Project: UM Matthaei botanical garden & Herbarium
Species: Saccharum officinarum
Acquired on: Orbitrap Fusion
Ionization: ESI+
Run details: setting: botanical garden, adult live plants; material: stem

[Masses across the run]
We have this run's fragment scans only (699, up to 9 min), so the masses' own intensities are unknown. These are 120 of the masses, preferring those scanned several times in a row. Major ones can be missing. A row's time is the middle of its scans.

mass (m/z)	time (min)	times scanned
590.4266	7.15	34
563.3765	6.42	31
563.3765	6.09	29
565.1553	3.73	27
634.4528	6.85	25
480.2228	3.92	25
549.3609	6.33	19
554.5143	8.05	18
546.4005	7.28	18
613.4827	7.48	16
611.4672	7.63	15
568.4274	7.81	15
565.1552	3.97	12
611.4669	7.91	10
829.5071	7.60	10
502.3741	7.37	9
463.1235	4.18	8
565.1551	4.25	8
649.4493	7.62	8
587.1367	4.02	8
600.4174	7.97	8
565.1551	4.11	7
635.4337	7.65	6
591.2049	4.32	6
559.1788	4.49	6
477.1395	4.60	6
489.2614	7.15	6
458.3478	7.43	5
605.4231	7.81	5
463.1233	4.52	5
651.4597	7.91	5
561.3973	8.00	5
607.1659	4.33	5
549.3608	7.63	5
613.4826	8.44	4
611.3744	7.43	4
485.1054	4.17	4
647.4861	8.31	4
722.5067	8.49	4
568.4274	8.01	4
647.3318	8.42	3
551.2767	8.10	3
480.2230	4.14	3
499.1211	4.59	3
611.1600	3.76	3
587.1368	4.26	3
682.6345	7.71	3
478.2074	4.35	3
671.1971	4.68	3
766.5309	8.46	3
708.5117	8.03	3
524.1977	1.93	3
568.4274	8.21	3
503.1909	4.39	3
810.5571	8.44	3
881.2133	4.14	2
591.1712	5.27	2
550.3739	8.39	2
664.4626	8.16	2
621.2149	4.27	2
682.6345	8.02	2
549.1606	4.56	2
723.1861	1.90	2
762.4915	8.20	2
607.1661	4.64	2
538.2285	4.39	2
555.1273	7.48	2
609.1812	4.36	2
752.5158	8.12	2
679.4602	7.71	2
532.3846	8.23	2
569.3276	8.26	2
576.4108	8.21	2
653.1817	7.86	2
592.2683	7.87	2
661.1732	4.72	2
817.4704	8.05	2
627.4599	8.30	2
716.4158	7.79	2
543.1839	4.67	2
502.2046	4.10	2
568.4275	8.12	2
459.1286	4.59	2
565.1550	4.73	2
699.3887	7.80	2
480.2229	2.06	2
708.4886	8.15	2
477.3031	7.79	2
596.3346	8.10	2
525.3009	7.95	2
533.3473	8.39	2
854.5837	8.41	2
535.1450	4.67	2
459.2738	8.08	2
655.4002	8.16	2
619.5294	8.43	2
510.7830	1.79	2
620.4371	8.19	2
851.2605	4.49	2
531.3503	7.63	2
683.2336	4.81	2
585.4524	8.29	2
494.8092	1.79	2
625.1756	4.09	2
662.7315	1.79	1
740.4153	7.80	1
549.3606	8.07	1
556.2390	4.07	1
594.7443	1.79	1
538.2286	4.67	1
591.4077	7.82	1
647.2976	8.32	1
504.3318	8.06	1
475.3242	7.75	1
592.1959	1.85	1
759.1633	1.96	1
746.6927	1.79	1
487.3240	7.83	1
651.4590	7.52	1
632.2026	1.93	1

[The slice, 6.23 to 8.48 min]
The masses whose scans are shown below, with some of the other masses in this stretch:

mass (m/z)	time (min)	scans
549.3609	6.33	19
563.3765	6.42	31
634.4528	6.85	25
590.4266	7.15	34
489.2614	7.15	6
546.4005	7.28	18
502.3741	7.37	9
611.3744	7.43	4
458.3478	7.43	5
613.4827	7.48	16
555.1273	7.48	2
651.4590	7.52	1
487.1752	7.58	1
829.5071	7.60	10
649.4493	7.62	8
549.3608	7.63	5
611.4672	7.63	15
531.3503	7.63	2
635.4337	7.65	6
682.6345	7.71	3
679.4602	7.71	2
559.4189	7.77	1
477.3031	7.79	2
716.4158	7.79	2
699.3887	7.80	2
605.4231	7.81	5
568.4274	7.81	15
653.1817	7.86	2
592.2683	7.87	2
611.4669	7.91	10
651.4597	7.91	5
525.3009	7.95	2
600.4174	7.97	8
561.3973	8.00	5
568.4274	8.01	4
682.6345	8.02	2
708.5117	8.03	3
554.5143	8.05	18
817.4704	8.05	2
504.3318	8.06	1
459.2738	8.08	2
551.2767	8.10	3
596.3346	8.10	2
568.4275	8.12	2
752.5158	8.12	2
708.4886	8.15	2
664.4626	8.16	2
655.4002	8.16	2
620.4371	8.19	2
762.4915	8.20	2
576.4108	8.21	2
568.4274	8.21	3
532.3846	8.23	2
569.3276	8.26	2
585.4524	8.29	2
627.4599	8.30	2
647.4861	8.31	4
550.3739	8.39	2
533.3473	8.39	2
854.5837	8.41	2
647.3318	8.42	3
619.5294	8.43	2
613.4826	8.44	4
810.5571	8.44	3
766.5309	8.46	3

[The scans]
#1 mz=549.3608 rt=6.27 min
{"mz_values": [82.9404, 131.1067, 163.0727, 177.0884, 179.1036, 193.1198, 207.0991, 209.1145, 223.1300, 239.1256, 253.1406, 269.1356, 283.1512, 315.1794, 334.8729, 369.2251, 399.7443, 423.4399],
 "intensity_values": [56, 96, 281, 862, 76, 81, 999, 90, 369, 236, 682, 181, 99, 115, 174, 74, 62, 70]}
Candidate ion formulas, none certain: C26H54NaO10+, score 0.13. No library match.

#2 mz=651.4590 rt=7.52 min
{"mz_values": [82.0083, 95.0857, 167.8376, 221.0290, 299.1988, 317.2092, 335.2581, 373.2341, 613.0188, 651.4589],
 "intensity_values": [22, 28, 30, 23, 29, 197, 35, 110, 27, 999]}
Ion formula probably C39H64NaO6+.
Peak assignments:
- 95.0857 C7H11+
- 299.1988 C18H28NaO2+
- 317.2092 C18H30NaO3+
- 335.2581 C21H35O3+
- 373.2341 C21H34NaO4+
- 651.4589 C39H64NaO6+ (precursor)

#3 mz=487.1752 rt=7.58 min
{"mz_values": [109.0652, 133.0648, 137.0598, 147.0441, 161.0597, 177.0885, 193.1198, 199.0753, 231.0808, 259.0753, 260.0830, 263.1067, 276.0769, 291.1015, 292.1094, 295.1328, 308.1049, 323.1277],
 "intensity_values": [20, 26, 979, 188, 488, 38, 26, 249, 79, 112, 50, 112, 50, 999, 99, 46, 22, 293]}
Likely formula C29H26O7 ([M+H]+, ion C29H27O7+).
Peak assignments:
- 137.0598 C8H9O2+
- 147.0441 C9H7O2+
- 161.0597 C10H9O2+
- 199.0753 C13H11O2+
- 231.0808 C17H11O+
- 259.0753 C18H11O2+
- 263.1067 C18H15O2+
- 291.1015 C19H15O3+
- 295.1328 C19H19O3+
- 323.1277 C20H19O4+

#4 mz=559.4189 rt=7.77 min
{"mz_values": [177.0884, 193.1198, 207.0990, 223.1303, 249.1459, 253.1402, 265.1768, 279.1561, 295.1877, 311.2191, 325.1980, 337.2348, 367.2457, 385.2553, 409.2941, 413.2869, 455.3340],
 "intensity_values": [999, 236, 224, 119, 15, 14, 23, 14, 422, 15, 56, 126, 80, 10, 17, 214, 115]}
Ion formula probably C27H55N6O6+.
Ranked candidates for C27H54N6O6 [M+H]+:
- 0.45 CC(C)OCN(COC(C)C)c1nc(N(COC(C)C)COC(C)C)nc(N(COC(C)C)COC(C)C)n1
- 0.55 something else
Peak assignments:
- 177.0884 C7H9N6+
- 193.1198 C8H13N6+
- 207.0990 C8H11N6O+
- 223.1303 C9H15N6O+
- 337.2348 C15H33N2O6+
- 413.2869 C19H37N6O4+
- 455.3340 C22H43N6O4+

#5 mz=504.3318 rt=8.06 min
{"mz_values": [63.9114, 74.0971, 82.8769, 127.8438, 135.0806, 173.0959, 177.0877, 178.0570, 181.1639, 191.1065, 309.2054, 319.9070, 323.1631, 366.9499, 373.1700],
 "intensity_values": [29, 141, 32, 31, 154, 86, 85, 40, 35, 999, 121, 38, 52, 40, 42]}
Likely formula C29H42O6 ([M+NH4]+, ion C29H46NO6+).
Peak assignments:
- 135.0806 C9H11O+
- 173.0959 C12H13O+
- 191.1065 C12H15O2+
- 309.2054 C18H29O4+

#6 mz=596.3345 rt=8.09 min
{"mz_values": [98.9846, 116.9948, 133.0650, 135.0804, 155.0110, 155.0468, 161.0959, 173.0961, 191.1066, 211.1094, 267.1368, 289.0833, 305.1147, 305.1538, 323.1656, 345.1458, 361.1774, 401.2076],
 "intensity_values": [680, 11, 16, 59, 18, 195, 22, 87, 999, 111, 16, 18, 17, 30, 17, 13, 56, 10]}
Likely formula C31H47O8P ([M+NH4]+, ion C31H51NO8P+).
Peak assignments:
- 98.9846 H4O4P+
- 135.0804 C9H11O+
- 155.0468 C4H12O4P+
- 173.0961 C12H13O+
- 191.1066 C12H15O2+
- 211.1094 C8H20O4P+
- 361.1774 C17H30O6P+

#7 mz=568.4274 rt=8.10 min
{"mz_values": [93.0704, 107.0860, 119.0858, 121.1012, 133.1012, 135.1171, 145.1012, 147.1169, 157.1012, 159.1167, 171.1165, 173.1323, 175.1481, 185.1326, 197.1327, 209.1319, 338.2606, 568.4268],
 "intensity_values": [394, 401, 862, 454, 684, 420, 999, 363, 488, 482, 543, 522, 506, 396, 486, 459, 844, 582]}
Low-mass fragments fit 173.1323 C13H17+, 171.1165 C13H15+, 159.1167 C12H15+, 157.1012 C12H13+, 147.1169 C11H15+, 145.1012 C11H13+, 135.1171 C10H15+, 133.1012 C10H13+, 121.1012 C9H13+, 119.0858 C9H11+, 107.0860 C8H11+, 93.0704 C7H9+. Candidate ion formulas, none certain: C36H59NO2P+, score 0.13. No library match.

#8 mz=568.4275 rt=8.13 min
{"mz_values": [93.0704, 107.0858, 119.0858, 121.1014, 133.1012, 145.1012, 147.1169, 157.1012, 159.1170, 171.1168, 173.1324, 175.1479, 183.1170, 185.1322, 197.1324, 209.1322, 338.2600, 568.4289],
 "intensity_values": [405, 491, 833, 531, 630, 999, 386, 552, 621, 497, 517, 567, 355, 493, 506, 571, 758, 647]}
Low-mass fragments fit 173.1324 C13H17+, 171.1168 C13H15+, 159.1170 C12H15+, 157.1012 C12H13+, 147.1169 C11H15+, 145.1012 C11H13+, 133.1012 C10H13+, 121.1014 C9H13+, 119.0858 C9H11+, 107.0858 C8H11+, 93.0704 C7H9+. Candidate ion formulas, none certain: C36H59NO2P+, score 0.13. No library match.

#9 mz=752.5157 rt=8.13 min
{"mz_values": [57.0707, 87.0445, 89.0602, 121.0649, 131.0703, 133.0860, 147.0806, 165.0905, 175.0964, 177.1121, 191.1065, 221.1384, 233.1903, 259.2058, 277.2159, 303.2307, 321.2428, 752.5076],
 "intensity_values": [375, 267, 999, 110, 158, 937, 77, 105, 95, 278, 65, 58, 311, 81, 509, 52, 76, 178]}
Likely CC(C)(C)CC(C)(C)c1ccc(OCCOCCOCCOCCOCCOCCOCCOCCOCCOCCOCCOCCO)cc1 (C38H70O13, [M+NH4]+).
Ranked candidates for C38H70O13 [M+NH4]+:
- 0.73 CC(C)(C)CC(C)(C)c1ccc(OCCOCCOCCOCCOCCOCCOCCOCCOCCOCCOCCOCCO)cc1
- 0.04 CCCCCCCCc1ccc(OCCOCCOCCOCCOCCOCCOCCOCCOCCOCCOCCOCCO)cc1
- 0.23 something else
Peak assignments:
- 57.0707 C4H9+ from *C(C)(C)C
- 87.0445 C4H7O2+
- 89.0602 C4H9O2+ from *CCOCCO
- 121.0649 C8H9O+
- 131.0703 C6H11O3+
- 133.0860 C6H13O3+ from *CCOCCOCCO
- 147.0806 C10H11O+
- 165.0905 C10H13O2+
- 175.0964 C8H15O4+
- 177.1121 C8H17O4+ from *CCOCCOCCOCCO
- 191.1065 C12H15O2+
- 221.1384 C10H21O5+ from *CCOCCOCCOCCOCCO
- 233.1903 C16H25O+ from *CCOc1ccc(C(C)(C)CC(C)(C)C)cc1
- 259.2058 C18H27O+
- 277.2159 C18H29O2+ from *CCOCCOc1ccc(C(C)(C)CC(C)(C)C)cc1
- 303.2307 C20H31O2+
- 321.2428 C20H33O3+ from *CCOCCOCCOc1ccc(C(C)(C)CC(C)(C)C)cc1
- 752.5076 C38H74NO13+ (precursor)

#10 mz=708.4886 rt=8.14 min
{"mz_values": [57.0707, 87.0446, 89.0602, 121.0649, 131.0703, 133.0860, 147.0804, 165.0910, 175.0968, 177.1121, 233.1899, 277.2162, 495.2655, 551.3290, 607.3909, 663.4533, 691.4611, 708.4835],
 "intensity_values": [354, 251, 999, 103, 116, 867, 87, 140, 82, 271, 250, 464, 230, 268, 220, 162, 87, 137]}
Composition C36H70NO12+; not identified further.
Peak assignments:
- 57.0707 C4H9+
- 87.0446 C4H7O2+
- 89.0602 C4H9O2+
- 121.0649 C8H9O+
- 131.0703 C6H11O3+
- 133.0860 C6H13O3+
- 147.0804 C10H11O+
- 165.0910 C10H13O2+
- 175.0968 C8H15O4+
- 177.1121 C8H17O4+
- 233.1899 C16H25O+
- 277.2162 C18H29O2+
- 691.4611 C36H67O12+ (loss of NH3)
- 708.4835 C36H70NO12+ (precursor)

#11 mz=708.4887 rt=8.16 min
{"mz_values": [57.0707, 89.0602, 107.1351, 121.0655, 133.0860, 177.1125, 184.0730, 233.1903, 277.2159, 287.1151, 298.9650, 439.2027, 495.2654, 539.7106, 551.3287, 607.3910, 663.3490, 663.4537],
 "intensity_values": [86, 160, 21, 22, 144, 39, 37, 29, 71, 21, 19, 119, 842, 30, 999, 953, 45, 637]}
Composition C36H70NO12+; not identified further. A better scan would help confirm this.
Peak assignments:
- 57.0707 C4H9+
- 89.0602 C4H9O2+
- 133.0860 C6H13O3+
- 277.2159 C18H29O2+

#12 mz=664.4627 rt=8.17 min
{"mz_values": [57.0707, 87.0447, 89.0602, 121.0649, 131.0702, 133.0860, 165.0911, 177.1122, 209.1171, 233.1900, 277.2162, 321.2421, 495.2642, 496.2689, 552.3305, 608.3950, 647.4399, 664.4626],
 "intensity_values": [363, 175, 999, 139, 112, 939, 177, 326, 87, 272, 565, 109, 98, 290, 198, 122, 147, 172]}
[M+NH4]+ of C34H62O11; best candidate, uncertain: Oxtoxynol-10, CC(C)(C)CC(C)(C)c1ccc(OCCOCCOCCOCCOCCOCCOCCOCCOCCOCCO)cc1.
Ranked candidates for C34H62O11 [M+NH4]+:
- 0.52 Oxtoxynol-10, CC(C)(C)CC(C)(C)c1ccc(OCCOCCOCCOCCOCCOCCOCCOCCOCCOCCO)cc1
- 0.03 CCCCCCCCc1ccccc1OCCOCCOCCOCCOCCOCCOCCOCCOCCOCCO
- 0.03 CCCCCC(C)(C)c1ccc(OCCOCCOCCOCCOCCOCCOCCOCCOCCOCCO)cc1
- 0.42 something else
Peak assignments:
- 57.0707 C4H9+
- 87.0447 C4H7O2+
- 89.0602 C4H9O2+
- 121.0649 C8H9O+
- 131.0702 C6H11O3+
- 133.0860 C6H13O3+
- 165.0911 C10H13O2+
- 177.1122 C8H17O4+
- 209.1171 C12H17O3+
- 233.1900 C16H25O+
- 277.2162 C18H29O2+
- 321.2421 C20H33O3+
- 647.4399 C34H63O11+ (loss of NH3)
- 664.4626 C34H66NO11+ (precursor)

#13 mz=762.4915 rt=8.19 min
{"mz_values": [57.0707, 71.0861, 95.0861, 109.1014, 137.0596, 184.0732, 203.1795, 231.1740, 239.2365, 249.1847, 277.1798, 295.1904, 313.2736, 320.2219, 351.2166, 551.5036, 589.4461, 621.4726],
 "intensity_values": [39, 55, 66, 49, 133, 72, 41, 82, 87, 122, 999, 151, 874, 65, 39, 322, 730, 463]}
Precursor loses C2H8NO4P to 621.4726. Low-mass fragments fit 95.0861 C7H11+, 71.0861 C5H11+. No formula scored well. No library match.

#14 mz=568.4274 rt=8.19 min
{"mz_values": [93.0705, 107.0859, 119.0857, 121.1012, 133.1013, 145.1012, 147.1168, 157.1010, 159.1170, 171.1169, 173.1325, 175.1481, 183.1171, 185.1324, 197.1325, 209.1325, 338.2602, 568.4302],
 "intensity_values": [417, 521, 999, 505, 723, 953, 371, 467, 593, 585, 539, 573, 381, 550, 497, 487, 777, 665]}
Low-mass fragments fit 173.1325 C13H17+, 171.1169 C13H15+, 159.1170 C12H15+, 157.1010 C12H13+, 147.1168 C11H15+, 145.1012 C11H13+, 133.1013 C10H13+, 121.1012 C9H13+, 119.0857 C9H11+, 107.0859 C8H11+, 93.0705 C7H9+. Candidate ion formulas, none certain: C36H59NO2P+, score 0.13. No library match.

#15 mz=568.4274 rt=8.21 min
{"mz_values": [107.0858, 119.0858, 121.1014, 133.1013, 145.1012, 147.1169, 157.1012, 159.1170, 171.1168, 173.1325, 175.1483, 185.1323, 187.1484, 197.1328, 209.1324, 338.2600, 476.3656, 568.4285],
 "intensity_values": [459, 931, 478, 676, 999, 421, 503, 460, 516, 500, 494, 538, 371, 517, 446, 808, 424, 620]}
Low-mass fragments fit 173.1325 C13H17+, 171.1168 C13H15+, 159.1170 C12H15+, 157.1012 C12H13+, 147.1169 C11H15+, 145.1012 C11H13+, 133.1013 C10H13+, 121.1014 C9H13+, 119.0858 C9H11+, 107.0858 C8H11+. Candidate ion formulas, none certain: C36H59NO2P+, score 0.13. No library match.

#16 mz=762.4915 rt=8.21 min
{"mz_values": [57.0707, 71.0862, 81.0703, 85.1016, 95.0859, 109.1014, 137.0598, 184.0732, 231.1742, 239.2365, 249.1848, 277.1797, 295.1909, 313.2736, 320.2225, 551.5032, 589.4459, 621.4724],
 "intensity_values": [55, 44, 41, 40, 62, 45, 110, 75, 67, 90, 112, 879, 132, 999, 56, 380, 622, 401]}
Precursor loses C2H8NO4P to 621.4724. Low-mass fragments fit 95.0859 C7H11+, 57.0707 C4H9+. No formula scored well. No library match.

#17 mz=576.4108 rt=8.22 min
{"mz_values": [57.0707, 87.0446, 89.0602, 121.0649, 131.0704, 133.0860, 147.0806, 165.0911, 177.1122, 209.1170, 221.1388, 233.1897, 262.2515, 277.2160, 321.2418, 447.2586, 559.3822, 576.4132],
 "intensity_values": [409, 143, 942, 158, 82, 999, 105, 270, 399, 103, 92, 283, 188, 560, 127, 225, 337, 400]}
[M+NH4]+ of C30H54O9; best candidate, uncertain: Anapoe-X-114, CC(C)(C)CC(C)(C)c1ccc(OCCOCCOCCOCCOCCOCCOCCOCCO)cc1.
Ranked candidates for C30H54O9 [M+NH4]+:
- 0.53 Anapoe-X-114, CC(C)(C)CC(C)(C)c1ccc(OCCOCCOCCOCCOCCOCCOCCOCCO)cc1
- 0.11 CCCCCCCCc1ccc(OCCOCCOCCOCCOCCOCCOCCOCCO)cc1
- 0.36 something else
Peak assignments:
- 57.0707 C4H9+
- 87.0446 C4H7O2+
- 89.0602 C4H9O2+
- 121.0649 C8H9O+
- 131.0704 C6H11O3+
- 133.0860 C6H13O3+
- 147.0806 C10H11O+
- 165.0911 C10H13O2+
- 177.1122 C8H17O4+
- 209.1170 C12H17O3+
- 221.1388 C10H21O5+
- 233.1897 C16H25O+
- 277.2160 C18H29O2+
- 447.2586 C22H39O9+
- 559.3822 C30H55O9+ (loss of NH3)
- 576.4132 C30H58NO9+ (precursor)

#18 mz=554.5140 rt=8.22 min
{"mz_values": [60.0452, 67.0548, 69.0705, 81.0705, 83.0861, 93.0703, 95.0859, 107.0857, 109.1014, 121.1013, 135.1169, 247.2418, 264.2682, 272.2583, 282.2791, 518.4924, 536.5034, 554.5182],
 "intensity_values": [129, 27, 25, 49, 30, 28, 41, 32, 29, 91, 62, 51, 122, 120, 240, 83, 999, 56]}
Likely formula C34H67NO4 ([M+H]+, ion C34H68NO4+).
Peak assignments:
- 60.0452 C2H6NO+
- 81.0705 C6H9+
- 95.0859 C7H11+
- 121.1013 C9H13+
- 135.1169 C10H15+
- 247.2418 C18H31+
- 264.2682 C18H34N+
- 272.2583 C16H34NO2+
- 282.2791 C18H36NO+
- 518.4924 C34H64NO2+ (loss of 2 H2O)
- 536.5034 C34H66NO3+ (loss of H2O)
- 554.5182 C34H68NO4+ (precursor)

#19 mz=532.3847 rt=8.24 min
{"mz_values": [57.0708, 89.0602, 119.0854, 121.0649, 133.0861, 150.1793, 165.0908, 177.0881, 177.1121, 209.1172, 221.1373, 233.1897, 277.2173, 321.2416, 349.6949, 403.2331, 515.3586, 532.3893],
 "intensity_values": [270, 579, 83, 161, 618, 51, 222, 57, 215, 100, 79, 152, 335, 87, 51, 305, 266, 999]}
Precursor loses NH3 to 515.3586. Candidate ion formulas, none certain: C28H54NO8+, score 0.82. The first would be C28H50O8 as [M+NH4]+. Assuming C28H54NO8+: peaks explained: 515.3586 C28H51O8+, 403.2331 C20H35O8+, 277.2173 C18H29O2+, 233.1897 C16H25O+, 209.1172 C12H17O3+, 165.0908 C10H13O2+, 121.0649 C8H9O+, 119.0854 C9H11+, 57.0708 C4H9+. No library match.

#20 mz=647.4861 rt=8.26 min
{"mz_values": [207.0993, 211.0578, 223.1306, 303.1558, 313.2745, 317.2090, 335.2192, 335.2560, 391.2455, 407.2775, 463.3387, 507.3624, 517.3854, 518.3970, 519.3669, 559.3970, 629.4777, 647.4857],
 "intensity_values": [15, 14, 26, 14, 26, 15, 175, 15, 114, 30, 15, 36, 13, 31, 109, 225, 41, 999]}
Likely formula C37H68O7 ([M+Na]+, ion C37H68NaO7+).
Peak assignments:
- 207.0993 C10H16NaO3+
- 211.0578 C8H12NaO5+
- 223.1306 C11H20NaO3+
- 303.1558 C16H24NaO4+
- 313.2745 C19H37O3+
- 317.2090 C18H30NaO3+
- 335.2192 C18H32NaO4+
- 335.2560 C19H36NaO3+
- 391.2455 C21H36NaO5+
- 463.3387 C26H48NaO5+
- 517.3854 C30H54NaO5+
- 519.3669 C29H52NaO6+
- 559.3970 C32H56NaO6+ (loss of C5H12O)
- 629.4777 C37H66NaO6+ (loss of H2O)
- 647.4857 C37H68NaO7+ (precursor)

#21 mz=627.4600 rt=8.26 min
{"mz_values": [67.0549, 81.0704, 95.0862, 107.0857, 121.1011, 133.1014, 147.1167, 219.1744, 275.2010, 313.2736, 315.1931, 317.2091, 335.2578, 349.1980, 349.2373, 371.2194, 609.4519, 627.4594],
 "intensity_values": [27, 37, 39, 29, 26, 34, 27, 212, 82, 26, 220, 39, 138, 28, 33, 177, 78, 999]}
Ion formula probably C37H64NaO6+.
Peak assignments:
- 67.0549 C5H7+
- 81.0704 C6H9+
- 95.0862 C7H11+
- 107.0857 C8H11+
- 121.1011 C9H13+
- 133.1014 C10H13+
- 147.1167 C11H15+
- 219.1744 C15H23O+
- 275.2010 C18H27O2+
- 313.2736 C19H37O3+
- 315.1931 C18H28NaO3+
- 317.2091 C18H30NaO3+
- 349.1980 C18H30NaO5+
- 349.2373 C21H33O4+
- 371.2194 C21H32NaO4+
- 609.4519 C37H62NaO5+ (loss of H2O)
- 627.4594 C37H64NaO6+ (precursor)

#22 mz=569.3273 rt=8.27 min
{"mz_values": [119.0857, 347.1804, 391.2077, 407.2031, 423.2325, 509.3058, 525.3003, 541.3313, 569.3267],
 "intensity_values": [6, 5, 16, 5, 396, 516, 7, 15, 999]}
Ion formula probably C35H46NaO5+. A better scan would help confirm this.

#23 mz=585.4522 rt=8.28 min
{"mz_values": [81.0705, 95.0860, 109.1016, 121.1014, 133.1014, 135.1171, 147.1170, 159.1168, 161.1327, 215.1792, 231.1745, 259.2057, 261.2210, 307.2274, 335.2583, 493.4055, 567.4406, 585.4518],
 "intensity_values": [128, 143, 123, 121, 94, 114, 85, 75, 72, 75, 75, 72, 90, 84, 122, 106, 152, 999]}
Composition C37H61O5+; not identified further.
Peak assignments:
- 81.0705 C6H9+
- 95.0860 C7H11+
- 109.1016 C8H13+
- 121.1014 C9H13+
- 133.1014 C10H13+
- 135.1171 C10H15+
- 147.1170 C11H15+
- 159.1168 C12H15+
- 161.1327 C12H17+
- 215.1792 C16H23+
- 231.1745 C16H23O+
- 259.2057 C18H27O+
- 261.2210 C18H29O+
- 307.2274 C19H31O3+
- 335.2583 C21H35O3+
- 493.4055 C34H53O2+ (loss of C3H8O3)
- 567.4406 C37H59O4+ (loss of H2O)
- 585.4518 C37H61O5+ (precursor)

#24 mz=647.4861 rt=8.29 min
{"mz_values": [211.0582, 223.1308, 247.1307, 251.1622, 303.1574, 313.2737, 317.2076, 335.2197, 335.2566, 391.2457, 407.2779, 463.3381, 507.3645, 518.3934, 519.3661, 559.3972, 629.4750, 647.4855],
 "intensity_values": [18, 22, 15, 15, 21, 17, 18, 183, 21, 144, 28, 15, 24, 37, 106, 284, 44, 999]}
Likely formula C37H68O7 ([M+Na]+, ion C37H68NaO7+).
Peak assignments:
- 211.0582 C8H12NaO5+
- 223.1308 C11H20NaO3+
- 247.1307 C13H20NaO3+
- 251.1622 C13H24NaO3+
- 303.1574 C16H24NaO4+
- 313.2737 C19H37O3+
- 317.2076 C18H30NaO3+
- 335.2197 C18H32NaO4+
- 335.2566 C19H36NaO3+
- 391.2457 C21H36NaO5+
- 463.3381 C26H48NaO5+
- 507.3645 C28H52NaO6+
- 519.3661 C29H52NaO6+
- 559.3972 C32H56NaO6+ (loss of C5H12O)
- 629.4750 C37H66NaO6+ (loss of H2O)
- 647.4855 C37H68NaO7+ (precursor)

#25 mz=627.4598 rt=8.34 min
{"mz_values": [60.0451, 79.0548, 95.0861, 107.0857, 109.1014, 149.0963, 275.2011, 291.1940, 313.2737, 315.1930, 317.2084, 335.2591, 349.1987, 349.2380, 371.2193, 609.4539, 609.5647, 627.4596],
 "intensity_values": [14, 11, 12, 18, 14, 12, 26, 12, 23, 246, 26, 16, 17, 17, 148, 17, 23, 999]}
Ion formula probably C37H64NaO6+.
Peak assignments:
- 79.0548 C6H7+
- 95.0861 C7H11+
- 107.0857 C8H11+
- 109.1014 C8H13+
- 149.0963 C10H13O+
- 275.2011 C18H27O2+
- 291.1940 C16H28NaO3+
- 313.2737 C19H37O3+
- 315.1930 C18H28NaO3+
- 317.2084 C18H30NaO3+
- 335.2591 C21H35O3+
- 349.1987 C18H30NaO5+
- 349.2380 C21H33O4+
- 371.2193 C21H32NaO4+
- 627.4596 C37H64NaO6+ (precursor)

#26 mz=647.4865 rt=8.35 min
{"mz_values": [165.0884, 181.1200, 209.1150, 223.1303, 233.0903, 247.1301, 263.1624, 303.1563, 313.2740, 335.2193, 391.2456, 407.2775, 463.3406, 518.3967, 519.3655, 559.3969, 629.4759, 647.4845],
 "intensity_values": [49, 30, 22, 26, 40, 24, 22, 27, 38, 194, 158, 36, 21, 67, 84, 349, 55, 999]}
Likely formula C37H68O7 ([M+Na]+, ion C37H68NaO7+).
Peak assignments:
- 165.0884 C8H14NaO2+
- 181.1200 C9H18NaO2+
- 209.1150 C10H18NaO3+
- 223.1303 C11H20NaO3+
- 247.1301 C13H20NaO3+
- 263.1624 C14H24NaO3+
- 303.1563 C16H24NaO4+
- 313.2740 C19H37O3+
- 335.2193 C18H32NaO4+
- 391.2456 C21H36NaO5+
- 519.3655 C29H52NaO6+
- 559.3969 C32H56NaO6+ (loss of C5H12O)
- 629.4759 C37H66NaO6+ (loss of H2O)
- 647.4845 C37H68NaO7+ (precursor)

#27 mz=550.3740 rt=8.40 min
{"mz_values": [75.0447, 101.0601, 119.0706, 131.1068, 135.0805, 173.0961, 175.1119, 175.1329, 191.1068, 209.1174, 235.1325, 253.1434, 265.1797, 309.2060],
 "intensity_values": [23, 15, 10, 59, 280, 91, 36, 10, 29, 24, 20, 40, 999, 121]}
[M+NH4]+ of C31H48O7; best candidate, uncertain: CCCCOCCOCC(O)COc1ccc(C(C)(C)c2ccc(OCC(O)COCCCC)cc2)cc1.
Ranked candidates for C31H48O7 [M+NH4]+:
- 0.65 CCCCOCCOCC(O)COc1ccc(C(C)(C)c2ccc(OCC(O)COCCCC)cc2)cc1
- 0.03 CC(C)COCCOCC(O)COc1ccc(C(C)(C)c2ccc(OCC(O)COCC(C)C)cc2)cc1 (in silico)
- 0.32 something else
Peak assignments:
- 131.1068 C7H15O2+
- 135.0805 C9H11O+
- 173.0961 C12H13O+
- 265.1797 C16H25O3+
- 309.2060 C18H29O4+

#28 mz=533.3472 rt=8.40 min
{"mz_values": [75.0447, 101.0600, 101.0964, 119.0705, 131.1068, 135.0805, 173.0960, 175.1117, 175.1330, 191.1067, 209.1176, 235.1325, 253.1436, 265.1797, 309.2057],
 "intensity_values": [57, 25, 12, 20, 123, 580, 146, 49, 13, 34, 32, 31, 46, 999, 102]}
Appears at about the same time as scan 27, and the two masses fit one molecule, C31H48O7, as [M+NH4]+ there and [M+H]+ here. Likely CCCCOCCOCC(O)COc1ccc(C(C)(C)c2ccc(OCC(O)COCCCC)cc2)cc1 (C31H48O7, [M+H]+). Likely class: Benzene and substituted derivatives.
Ranked candidates for C31H48O7 [M+H]+:
- 0.74 CCCCOCCOCC(O)COc1ccc(C(C)(C)c2ccc(OCC(O)COCCCC)cc2)cc1
- 0.26 something else
Peak assignments:
- 75.0447 C3H7O2+
- 131.1068 C7H15O2+
- 135.0805 C9H11O+
- 173.0960 C12H13O+
- 175.1117 C12H15O+
- 253.1436 C14H21O4+
- 265.1797 C16H25O3+ from *C(C)(C)c1ccc(OCC(O)COCCCC)cc1
- 309.2057 C18H29O4+ from *C(C)(C)c1ccc(OCC(O)COCCOCCCC)cc1

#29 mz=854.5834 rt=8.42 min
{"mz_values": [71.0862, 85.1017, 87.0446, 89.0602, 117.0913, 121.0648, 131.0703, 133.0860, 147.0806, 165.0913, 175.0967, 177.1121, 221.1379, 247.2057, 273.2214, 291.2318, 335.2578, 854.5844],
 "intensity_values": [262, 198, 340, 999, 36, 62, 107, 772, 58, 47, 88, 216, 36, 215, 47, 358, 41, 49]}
[M+NH4]+ of C43H80O15; a weak lead is CCCCCCCCCc1ccc(OCCOCCOCCOCCOCCOCCOCCOCCOCCOCCOCCOCCOCCOCCO)cc1 or something close to it. Likely class: Phenol ethers.
Ranked candidates for C43H80O15 [M+NH4]+:
- 0.33 CCCCCCCCCc1ccc(OCCOCCOCCOCCOCCOCCOCCOCCOCCOCCOCCOCCOCCOCCO)cc1
- 0.06 CCC(C)CCC(CC)c1ccc(OCCOCCOCCOCCOCCOCCOCCOCCOCCOCCOCCOCCOCCOCCO)cc1
- 0.04 CCCCCCC(C)(C)c1ccc(OCCOCCOCCOCCOCCOCCOCCOCCOCCOCCOCCOCCOCCOCCO)cc1
- 0.57 something else
Peak assignments:
- 71.0862 C5H11+
- 85.1017 C6H13+
- 87.0446 C4H7O2+
- 89.0602 C4H9O2+
- 121.0648 C8H9O+
- 131.0703 C6H11O3+
- 133.0860 C6H13O3+
- 147.0806 C10H11O+
- 165.0913 C10H13O2+
- 175.0967 C8H15O4+
- 177.1121 C8H17O4+
- 247.2057 C17H27O+
- 273.2214 C19H29O+
- 291.2318 C19H31O2+
- 335.2578 C21H35O3+
- 854.5844 C43H84NO15+ (precursor)

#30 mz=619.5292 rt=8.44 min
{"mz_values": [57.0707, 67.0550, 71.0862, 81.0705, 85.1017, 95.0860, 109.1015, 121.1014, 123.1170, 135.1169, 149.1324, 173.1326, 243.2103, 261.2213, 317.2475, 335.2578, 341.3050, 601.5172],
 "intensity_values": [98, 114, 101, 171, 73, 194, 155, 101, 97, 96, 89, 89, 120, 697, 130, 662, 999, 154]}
Likely formula C39H70O5 ([M+H]+, ion C39H71O5+). Likely class: Glycerolipids.
Peak assignments:
- 57.0707 C4H9+
- 67.0550 C5H7+
- 71.0862 C5H11+
- 81.0705 C6H9+
- 85.1017 C6H13+
- 95.0860 C7H11+
- 109.1015 C8H13+
- 121.1014 C9H13+
- 123.1170 C9H15+
- 135.1169 C10H15+
- 149.1324 C11H17+
- 173.1326 C13H17+
- 243.2103 C18H27+
- 261.2213 C18H29O+
- 317.2475 C21H33O2+
- 335.2578 C21H35O3+
- 341.3050 C21H41O3+
- 601.5172 C39H69O4+ (loss of H2O)

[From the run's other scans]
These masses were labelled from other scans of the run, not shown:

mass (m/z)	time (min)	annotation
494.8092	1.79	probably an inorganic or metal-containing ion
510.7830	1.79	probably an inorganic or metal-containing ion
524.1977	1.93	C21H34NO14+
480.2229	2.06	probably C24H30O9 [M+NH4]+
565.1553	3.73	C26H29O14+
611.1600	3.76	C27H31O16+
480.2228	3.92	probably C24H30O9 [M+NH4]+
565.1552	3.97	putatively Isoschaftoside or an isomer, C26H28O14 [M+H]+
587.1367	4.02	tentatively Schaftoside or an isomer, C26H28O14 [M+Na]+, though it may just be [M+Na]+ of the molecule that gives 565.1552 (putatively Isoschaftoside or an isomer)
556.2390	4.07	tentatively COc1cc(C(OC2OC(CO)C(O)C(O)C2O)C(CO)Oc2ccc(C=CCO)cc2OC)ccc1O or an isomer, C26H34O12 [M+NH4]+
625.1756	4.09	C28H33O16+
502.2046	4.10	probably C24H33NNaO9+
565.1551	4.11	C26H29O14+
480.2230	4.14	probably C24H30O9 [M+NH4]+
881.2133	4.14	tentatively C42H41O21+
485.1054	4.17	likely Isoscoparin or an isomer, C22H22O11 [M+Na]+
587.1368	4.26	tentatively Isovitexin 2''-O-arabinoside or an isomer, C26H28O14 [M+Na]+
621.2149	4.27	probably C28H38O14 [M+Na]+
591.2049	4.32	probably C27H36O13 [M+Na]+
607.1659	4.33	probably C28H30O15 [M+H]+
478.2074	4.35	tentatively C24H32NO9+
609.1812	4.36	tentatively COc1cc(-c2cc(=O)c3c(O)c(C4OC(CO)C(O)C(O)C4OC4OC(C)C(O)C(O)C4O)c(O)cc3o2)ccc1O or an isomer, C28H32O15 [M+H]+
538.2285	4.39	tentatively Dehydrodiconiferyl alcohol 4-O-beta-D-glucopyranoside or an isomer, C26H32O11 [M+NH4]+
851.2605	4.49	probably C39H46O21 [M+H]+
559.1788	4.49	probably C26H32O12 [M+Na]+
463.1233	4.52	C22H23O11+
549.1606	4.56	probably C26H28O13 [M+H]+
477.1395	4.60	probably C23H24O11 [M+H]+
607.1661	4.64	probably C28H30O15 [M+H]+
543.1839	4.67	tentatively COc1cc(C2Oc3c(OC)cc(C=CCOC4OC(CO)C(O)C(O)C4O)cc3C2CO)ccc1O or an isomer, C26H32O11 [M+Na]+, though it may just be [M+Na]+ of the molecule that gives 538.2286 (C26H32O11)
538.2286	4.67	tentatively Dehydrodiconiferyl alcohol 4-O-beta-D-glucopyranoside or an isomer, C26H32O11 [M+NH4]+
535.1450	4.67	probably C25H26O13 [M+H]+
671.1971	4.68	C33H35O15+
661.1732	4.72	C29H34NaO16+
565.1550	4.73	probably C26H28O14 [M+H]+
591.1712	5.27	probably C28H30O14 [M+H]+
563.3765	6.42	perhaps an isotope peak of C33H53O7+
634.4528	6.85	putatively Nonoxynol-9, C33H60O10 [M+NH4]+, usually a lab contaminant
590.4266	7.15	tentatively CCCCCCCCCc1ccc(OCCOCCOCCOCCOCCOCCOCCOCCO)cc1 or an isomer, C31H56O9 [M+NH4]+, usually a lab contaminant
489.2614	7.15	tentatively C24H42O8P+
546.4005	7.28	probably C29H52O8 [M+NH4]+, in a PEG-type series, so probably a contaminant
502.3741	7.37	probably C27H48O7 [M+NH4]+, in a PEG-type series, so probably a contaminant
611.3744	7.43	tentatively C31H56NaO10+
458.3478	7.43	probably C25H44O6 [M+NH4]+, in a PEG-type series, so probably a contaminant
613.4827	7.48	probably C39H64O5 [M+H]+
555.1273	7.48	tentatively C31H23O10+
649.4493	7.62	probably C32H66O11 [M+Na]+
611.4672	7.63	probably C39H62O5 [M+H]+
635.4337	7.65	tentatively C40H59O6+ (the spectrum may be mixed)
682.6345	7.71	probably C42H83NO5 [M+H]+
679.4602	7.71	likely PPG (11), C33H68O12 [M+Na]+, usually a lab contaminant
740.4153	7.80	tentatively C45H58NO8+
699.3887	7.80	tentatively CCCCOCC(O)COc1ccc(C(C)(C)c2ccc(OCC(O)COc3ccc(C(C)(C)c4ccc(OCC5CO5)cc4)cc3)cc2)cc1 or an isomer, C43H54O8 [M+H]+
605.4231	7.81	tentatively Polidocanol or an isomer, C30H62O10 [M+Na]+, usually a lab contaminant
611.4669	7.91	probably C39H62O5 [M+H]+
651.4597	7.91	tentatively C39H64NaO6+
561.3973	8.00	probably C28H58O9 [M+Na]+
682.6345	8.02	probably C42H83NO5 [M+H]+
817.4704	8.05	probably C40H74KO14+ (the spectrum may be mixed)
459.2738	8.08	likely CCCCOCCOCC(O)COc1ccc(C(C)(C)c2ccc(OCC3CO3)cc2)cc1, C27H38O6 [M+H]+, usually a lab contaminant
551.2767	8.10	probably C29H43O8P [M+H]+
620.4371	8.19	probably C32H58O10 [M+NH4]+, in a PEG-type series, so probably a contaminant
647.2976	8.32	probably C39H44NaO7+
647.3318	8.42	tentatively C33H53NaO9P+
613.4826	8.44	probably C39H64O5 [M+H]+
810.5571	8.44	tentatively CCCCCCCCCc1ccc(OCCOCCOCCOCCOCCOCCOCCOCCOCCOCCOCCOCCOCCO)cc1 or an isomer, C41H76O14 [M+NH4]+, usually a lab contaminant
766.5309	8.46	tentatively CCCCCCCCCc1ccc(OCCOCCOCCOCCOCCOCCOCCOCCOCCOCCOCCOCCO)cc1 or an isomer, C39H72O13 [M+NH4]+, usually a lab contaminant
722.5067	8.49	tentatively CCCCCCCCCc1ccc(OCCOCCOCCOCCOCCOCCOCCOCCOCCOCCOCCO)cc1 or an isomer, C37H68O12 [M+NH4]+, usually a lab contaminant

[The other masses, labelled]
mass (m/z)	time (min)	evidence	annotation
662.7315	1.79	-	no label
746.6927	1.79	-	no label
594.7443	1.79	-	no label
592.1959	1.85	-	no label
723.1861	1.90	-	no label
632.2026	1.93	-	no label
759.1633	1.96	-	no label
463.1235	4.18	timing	probably [M+H]+ of the molecule that gives 485.1054 (likely Isoscoparin or an isomer)
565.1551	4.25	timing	probably [M+H]+ of the molecule that gives 587.1368 (tentatively Isovitexin 2''-O-arabinoside or an isomer)
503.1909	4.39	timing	probably [M+H-H2O]+ of the molecule that gives 538.2285 (C26H32O11)
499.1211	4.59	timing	probably [M+Na]+ of the molecule that gives 477.1395 (C23H24O11)
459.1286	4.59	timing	probably [M+H-H2O]+ of the molecule that gives 477.1395 (C23H24O11)
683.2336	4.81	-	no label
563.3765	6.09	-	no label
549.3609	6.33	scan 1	no label
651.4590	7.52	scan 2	tentatively C39H64NaO6+
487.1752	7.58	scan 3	probably C29H26O7 [M+H]+
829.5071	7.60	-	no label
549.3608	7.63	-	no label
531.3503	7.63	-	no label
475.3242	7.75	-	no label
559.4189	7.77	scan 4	tentatively C27H55N6O6+
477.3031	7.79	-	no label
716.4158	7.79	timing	probably [M+NH4]+ of the molecule that gives 699.3887 (C43H54O8)
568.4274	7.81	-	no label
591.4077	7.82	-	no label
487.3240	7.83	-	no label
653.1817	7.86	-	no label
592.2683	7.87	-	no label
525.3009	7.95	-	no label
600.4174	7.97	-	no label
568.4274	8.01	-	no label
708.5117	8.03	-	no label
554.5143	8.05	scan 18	probably C34H67NO4 [M+H]+
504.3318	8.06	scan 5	probably C29H42O6 [M+NH4]+
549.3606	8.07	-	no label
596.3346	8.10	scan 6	probably C31H47O8P [M+NH4]+
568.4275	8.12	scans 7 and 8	no label
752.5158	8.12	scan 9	likely CC(C)(C)CC(C)(C)c1ccc(OCCOCCOCCOCCOCCOCCOCCOCCOCCOCCOCCOCCO)cc1, C38H70O13 [M+NH4]+, usually a lab contaminant
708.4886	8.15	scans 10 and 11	C36H70NO12+, in a PEG-type series, so probably a contaminant
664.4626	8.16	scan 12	tentatively Oxtoxynol-10, C34H62O11 [M+NH4]+, usually a lab contaminant
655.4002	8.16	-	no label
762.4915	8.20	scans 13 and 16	no label
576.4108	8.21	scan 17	tentatively Anapoe-X-114, C30H54O9 [M+NH4]+, usually a lab contaminant
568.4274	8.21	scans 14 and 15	no label
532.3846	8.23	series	probably an ethoxylated polymer, one of a series 44.026 Da apart in neutral mass
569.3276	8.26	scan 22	tentatively C35H46NaO5+
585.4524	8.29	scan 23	C37H61O5+
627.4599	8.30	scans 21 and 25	tentatively C37H64NaO6+
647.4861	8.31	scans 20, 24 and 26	probably C37H68O7 [M+Na]+
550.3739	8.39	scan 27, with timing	probably [M+NH4]+ of the molecule that gives 533.3473 (C31H48O7), usually a lab contaminant
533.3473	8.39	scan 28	likely CCCCOCCOCC(O)COc1ccc(C(C)(C)c2ccc(OCC(O)COCCCC)cc2)cc1, C31H48O7 [M+H]+, usually a lab contaminant
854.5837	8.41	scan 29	tentatively CCCCCCCCCc1ccc(OCCOCCOCCOCCOCCOCCOCCOCCOCCOCCOCCOCCOCCOCCO)cc1 or an isomer, C43H80O15 [M+NH4]+, usually a lab contaminant
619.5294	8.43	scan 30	probably C39H70O5 [M+H]+

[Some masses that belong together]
- At 4.17 min, 2 masses probably come from one molecule, likely Isoscoparin or an isomer (C22H22O11): 485.1054 [M+Na]+ and 463.1235 [M+H]+.
- At 4.26 min, 2 masses probably come from one molecule, tentatively Isovitexin 2''-O-arabinoside or an isomer (C26H28O14): 587.1368 [M+Na]+ and 565.1551 [M+H]+.
- At 4.39 min, 2 masses probably come from one molecule, tentatively Dehydrodiconiferyl alcohol 4-O-beta-D-glucopyranoside or an isomer (C26H32O11): 538.2285 [M+NH4]+ and 503.1909 [M+H-H2O]+.
- At 4.60 min, 3 masses probably come from one molecule, C23H24O11: 477.1395 [M+H]+, 499.1211 [M+Na]+ and 459.1286 [M+H-H2O]+.
- At 7.80 min, 2 masses probably come from one molecule, tentatively CCCCOCC(O)COc1ccc(C(C)(C)c2ccc(OCC(O)COc3ccc(C(C)(C)c4ccc(OCC5CO5)cc4)cc3)cc2)cc1 or an isomer (C43H54O8): 699.3887 [M+H]+ and 716.4158 [M+NH4]+.
- At 8.39 min, 2 masses probably come from one molecule, likely CCCCOCCOCC(O)COc1ccc(C(C)(C)c2ccc(OCC(O)COCCCC)cc2)cc1 (C31H48O7), usually a lab contaminant: 533.3473 [M+H]+ and 550.3739 [M+NH4]+.